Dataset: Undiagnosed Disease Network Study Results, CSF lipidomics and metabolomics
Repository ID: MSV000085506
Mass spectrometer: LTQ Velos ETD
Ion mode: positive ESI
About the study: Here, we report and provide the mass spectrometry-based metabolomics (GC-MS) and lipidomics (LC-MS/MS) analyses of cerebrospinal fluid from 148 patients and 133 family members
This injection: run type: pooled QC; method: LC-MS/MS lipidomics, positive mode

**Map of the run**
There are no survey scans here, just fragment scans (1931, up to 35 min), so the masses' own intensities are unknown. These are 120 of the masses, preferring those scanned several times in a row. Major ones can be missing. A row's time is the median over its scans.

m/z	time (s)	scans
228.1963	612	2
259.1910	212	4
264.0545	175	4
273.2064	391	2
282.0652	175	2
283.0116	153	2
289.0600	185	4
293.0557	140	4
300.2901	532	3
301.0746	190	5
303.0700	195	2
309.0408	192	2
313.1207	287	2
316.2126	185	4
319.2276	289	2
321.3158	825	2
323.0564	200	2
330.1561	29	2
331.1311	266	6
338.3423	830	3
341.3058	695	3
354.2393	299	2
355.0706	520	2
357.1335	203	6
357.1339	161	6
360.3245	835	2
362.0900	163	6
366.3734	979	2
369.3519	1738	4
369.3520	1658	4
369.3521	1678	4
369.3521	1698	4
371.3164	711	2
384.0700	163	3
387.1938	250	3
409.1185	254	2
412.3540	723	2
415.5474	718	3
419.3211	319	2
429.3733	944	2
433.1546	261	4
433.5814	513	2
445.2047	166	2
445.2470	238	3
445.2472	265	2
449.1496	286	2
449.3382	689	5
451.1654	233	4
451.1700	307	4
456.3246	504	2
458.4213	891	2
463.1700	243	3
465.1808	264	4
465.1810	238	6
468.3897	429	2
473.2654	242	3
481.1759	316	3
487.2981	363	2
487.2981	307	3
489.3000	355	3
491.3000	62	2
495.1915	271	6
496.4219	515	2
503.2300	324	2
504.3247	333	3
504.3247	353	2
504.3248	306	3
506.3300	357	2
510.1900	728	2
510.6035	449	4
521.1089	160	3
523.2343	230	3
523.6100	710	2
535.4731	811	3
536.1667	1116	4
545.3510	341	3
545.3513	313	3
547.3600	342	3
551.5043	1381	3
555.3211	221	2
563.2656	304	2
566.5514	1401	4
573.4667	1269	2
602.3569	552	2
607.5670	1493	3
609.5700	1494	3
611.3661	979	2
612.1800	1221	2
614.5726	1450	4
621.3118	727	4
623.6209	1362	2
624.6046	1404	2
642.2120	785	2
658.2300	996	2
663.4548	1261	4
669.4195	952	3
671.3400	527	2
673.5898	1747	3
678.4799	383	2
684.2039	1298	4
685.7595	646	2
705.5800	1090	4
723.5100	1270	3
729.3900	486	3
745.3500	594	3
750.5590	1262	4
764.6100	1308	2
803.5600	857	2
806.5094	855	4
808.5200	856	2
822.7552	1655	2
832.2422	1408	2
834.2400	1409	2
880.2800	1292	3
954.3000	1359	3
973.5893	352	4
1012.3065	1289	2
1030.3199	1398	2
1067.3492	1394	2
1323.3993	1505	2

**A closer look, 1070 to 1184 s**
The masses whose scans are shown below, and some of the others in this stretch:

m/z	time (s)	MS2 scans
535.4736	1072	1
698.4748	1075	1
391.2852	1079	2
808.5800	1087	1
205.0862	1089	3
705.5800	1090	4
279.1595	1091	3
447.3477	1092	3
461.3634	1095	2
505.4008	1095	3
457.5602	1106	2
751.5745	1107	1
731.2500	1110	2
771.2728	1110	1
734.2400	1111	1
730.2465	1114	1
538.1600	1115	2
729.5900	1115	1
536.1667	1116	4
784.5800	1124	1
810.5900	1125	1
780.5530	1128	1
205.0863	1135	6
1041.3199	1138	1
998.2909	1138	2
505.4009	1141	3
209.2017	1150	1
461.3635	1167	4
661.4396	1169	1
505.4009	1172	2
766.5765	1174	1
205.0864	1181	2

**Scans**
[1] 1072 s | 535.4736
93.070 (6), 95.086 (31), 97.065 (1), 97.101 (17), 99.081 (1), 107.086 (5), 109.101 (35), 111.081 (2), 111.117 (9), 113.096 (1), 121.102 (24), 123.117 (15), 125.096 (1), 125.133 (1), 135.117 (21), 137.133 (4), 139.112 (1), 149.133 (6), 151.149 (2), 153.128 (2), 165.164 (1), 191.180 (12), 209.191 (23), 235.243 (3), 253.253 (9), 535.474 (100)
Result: Ion formula probably C34H63O4+.
Peak assignments:
- 93.070: C7H9+
- 95.086: C7H11+
- 97.101: C7H13+
- 107.086: C8H11+
- 109.101: C8H13+
- 111.081: C7H11O+
- 111.117: C8H15+
- 121.102: C9H13+
- 123.117: C9H15+
- 125.096: C8H13O+
- 135.117: C10H15+
- 137.133: C10H17+
- 149.133: C11H17+
- 151.149: C11H19+
- 153.128: C10H17O+
- 191.180: C14H23+
- 209.191: C14H25O+
- 235.243: C17H31+
- 253.253: C17H33O+
- 535.474: precursor

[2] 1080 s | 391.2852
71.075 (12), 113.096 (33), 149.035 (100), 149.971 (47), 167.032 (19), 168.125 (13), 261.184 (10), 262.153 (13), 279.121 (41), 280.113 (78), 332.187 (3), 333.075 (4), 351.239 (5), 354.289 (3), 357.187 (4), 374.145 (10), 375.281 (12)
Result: Ion formula probably C24H39O4+. Some main peaks are unassigned, so the spectrum may be mixed.

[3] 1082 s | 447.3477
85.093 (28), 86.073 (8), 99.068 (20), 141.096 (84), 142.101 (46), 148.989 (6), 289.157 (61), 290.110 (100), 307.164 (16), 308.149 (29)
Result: Ion formula probably C28H47O4+. A better scan would help confirm this. Some main peaks are unassigned, so the spectrum may be mixed.

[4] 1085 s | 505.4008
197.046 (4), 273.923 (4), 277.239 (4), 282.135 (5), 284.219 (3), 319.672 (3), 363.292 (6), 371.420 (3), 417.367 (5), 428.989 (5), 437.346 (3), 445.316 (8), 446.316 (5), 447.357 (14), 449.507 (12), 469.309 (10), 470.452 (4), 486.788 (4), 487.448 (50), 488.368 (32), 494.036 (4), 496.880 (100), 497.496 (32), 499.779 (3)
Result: Ion formula probably C30H53N2O4+. A better scan would help confirm this.

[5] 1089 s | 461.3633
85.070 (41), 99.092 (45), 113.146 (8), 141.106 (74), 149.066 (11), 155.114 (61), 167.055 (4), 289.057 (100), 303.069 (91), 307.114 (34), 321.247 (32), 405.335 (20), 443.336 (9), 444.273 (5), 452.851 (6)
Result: Composition C29H49O4+; not identified further. A better scan would help confirm this. Some main peaks are unassigned, so the spectrum may be mixed.

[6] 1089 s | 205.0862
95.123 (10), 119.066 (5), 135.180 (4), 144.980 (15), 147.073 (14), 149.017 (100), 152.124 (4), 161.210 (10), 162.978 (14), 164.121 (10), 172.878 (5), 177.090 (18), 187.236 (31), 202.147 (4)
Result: Ion formula probably C12H13O3+. A better scan would help confirm this. Some main peaks are unassigned, so the spectrum may be mixed.

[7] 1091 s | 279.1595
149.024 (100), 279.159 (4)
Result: Ion C16H23O4+, likely [M+H]+ of C16H22O4; structure open.
Ranked candidates for C16H22O4 [M+H]+:
- 0.28 Octyl hydrogen phthalate, CCCCCCCCOC(=O)c1ccccc1C(=O)O
- 0.05 Diisobutyl phthalate, CC(C)COC(=O)c1ccccc1C(=O)OCC(C)C
- 0.05 Dibutyl phthalate, CCCCOC(=O)c1ccccc1C(=O)OCCCC
- 0.62 something else
Peak assignments:
- 149.024: C8H5O3+ (C8H18O lost)
- 279.159: precursor

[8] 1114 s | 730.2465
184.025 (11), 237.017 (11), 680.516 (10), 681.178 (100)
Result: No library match. No formula scored well.

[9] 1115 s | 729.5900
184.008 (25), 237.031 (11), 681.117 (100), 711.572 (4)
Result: Ion formula probably C41H82N2O6P+. A better scan would help confirm this. Some main peaks are unassigned, so the spectrum may be mixed.

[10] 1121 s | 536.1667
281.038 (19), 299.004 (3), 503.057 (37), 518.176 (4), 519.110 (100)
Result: Reads as siloxane background ion. A better scan would help confirm this.

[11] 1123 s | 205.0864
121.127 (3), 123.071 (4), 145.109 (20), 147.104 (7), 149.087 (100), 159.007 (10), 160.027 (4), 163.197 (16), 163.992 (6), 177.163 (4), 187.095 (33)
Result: Ion formula probably C12H13O3+. A better scan would help confirm this. Some main peaks are unassigned, so the spectrum may be mixed.

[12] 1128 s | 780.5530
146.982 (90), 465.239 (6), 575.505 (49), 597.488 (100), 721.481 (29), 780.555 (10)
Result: Ion C42H80NNaO8P+, likely [M+Na]+ of C42H80NO8P; structure open.
Peak assignments:
- 146.982: C2H5NaO4P+
- 465.239: C23H39NaO6P+
- 721.481: C39H71NaO8P+ (C3H9N lost)
- 780.555: precursor

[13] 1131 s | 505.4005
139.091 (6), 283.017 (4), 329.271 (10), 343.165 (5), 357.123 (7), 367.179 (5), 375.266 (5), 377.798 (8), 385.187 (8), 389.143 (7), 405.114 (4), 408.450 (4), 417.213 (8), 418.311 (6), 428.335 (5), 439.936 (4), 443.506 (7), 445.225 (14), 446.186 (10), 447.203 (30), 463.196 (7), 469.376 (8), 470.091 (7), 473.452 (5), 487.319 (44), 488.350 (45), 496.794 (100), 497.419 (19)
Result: Ion formula probably C30H53N2O4+. A better scan would help confirm this. Some main peaks are unassigned, so the spectrum may be mixed.

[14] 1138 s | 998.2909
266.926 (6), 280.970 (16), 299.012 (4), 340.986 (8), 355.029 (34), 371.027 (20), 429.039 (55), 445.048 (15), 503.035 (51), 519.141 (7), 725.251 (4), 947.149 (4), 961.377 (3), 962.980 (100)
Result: Reads as siloxane background ion. A better scan would help confirm this.

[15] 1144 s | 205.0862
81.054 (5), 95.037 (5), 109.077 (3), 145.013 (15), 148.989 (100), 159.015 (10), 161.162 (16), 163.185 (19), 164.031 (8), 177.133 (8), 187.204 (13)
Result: Ion formula probably C12H13O3+. A better scan would help confirm this. Some main peaks are unassigned, so the spectrum may be mixed.

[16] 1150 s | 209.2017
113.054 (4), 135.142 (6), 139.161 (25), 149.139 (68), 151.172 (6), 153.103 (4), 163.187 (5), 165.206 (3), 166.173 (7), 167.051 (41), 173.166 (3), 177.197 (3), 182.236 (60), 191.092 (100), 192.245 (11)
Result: Composition C13H25N2+; not identified further. A better scan would help confirm this. Some main peaks are unassigned, so the spectrum may be mixed.

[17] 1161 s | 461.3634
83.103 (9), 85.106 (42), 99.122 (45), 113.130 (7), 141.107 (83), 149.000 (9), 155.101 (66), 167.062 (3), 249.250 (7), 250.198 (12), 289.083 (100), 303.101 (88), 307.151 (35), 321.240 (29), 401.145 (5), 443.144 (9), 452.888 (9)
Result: Ion formula probably C29H49O4+. A better scan would help confirm this. Some main peaks are unassigned, so the spectrum may be mixed.

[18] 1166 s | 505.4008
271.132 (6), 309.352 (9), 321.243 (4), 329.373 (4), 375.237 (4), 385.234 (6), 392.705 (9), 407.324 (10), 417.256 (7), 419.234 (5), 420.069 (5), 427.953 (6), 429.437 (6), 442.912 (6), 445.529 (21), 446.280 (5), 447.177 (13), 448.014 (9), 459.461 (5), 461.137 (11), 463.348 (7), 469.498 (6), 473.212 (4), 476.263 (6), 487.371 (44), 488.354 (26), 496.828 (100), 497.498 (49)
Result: Ion formula probably C30H53N2O4+. A better scan would help confirm this. Some main peaks are unassigned, so the spectrum may be mixed.

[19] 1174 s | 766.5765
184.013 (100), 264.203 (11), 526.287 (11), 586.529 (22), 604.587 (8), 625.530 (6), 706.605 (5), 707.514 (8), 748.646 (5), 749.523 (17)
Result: Ion formula probably C44H81NO7P+. Likely class: Glycerophospholipids. A better scan would help confirm this.
Peak assignments:
- 586.529: C35H73NO3P+ (C9H8O4 lost)
- 604.587: C43H74N+
- 625.530: C38H74O4P+ (C6H7NO3 lost)

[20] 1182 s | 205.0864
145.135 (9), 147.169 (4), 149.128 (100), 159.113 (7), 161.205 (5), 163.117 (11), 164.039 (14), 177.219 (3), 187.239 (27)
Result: Ion formula probably C12H13O3+. A better scan would help confirm this. Some main peaks are unassigned, so the spectrum may be mixed.

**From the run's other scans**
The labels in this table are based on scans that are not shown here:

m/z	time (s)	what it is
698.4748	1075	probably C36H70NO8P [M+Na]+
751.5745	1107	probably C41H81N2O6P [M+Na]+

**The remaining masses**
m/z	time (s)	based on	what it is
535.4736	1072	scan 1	tentatively C34H63O4+
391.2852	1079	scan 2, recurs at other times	tentatively C24H39O4+ (the spectrum may be mixed) (perhaps background, or a peak's tail)
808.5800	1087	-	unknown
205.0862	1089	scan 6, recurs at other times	tentatively C12H13O3+ (the spectrum may be mixed) (perhaps background, or a peak's tail)
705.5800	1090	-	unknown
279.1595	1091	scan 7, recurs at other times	probably C16H22O4 [M+H]+ (perhaps background, or a peak's tail)
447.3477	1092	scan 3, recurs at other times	tentatively C28H47O4+ (the spectrum may be mixed) (perhaps background, or a peak's tail)
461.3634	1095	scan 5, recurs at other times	probably C29H49O4+ (the spectrum may be mixed) (perhaps background, or a peak's tail)
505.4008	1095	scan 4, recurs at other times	tentatively C30H53N2O4+ (perhaps background, or a peak's tail)
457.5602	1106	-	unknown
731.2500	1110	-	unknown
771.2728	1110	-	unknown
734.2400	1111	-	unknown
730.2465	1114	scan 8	unknown
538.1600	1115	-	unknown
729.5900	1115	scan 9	tentatively C41H82N2O6P+ (the spectrum may be mixed)
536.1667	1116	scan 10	probably a siloxane background ion
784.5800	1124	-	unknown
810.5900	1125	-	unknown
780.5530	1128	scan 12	probably C42H80NO8P [M+Na]+
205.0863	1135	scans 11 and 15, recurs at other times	tentatively C12H13O3+ (the spectrum may be mixed) (perhaps background, or a peak's tail)
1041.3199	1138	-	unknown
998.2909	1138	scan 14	probably a siloxane background ion
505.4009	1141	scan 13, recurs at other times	tentatively C30H53N2O4+ (the spectrum may be mixed) (perhaps background, or a peak's tail)
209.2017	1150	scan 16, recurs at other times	probably C13H25N2+ (the spectrum may be mixed) (perhaps background, or a peak's tail)
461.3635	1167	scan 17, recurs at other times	tentatively C29H49O4+ (the spectrum may be mixed) (perhaps background, or a peak's tail)
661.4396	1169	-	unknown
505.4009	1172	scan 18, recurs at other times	tentatively C30H53N2O4+ (the spectrum may be mixed) (perhaps background, or a peak's tail)
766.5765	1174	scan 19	tentatively C44H81NO7P+
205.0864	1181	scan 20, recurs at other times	tentatively C12H13O3+ (the spectrum may be mixed) (perhaps background, or a peak's tail)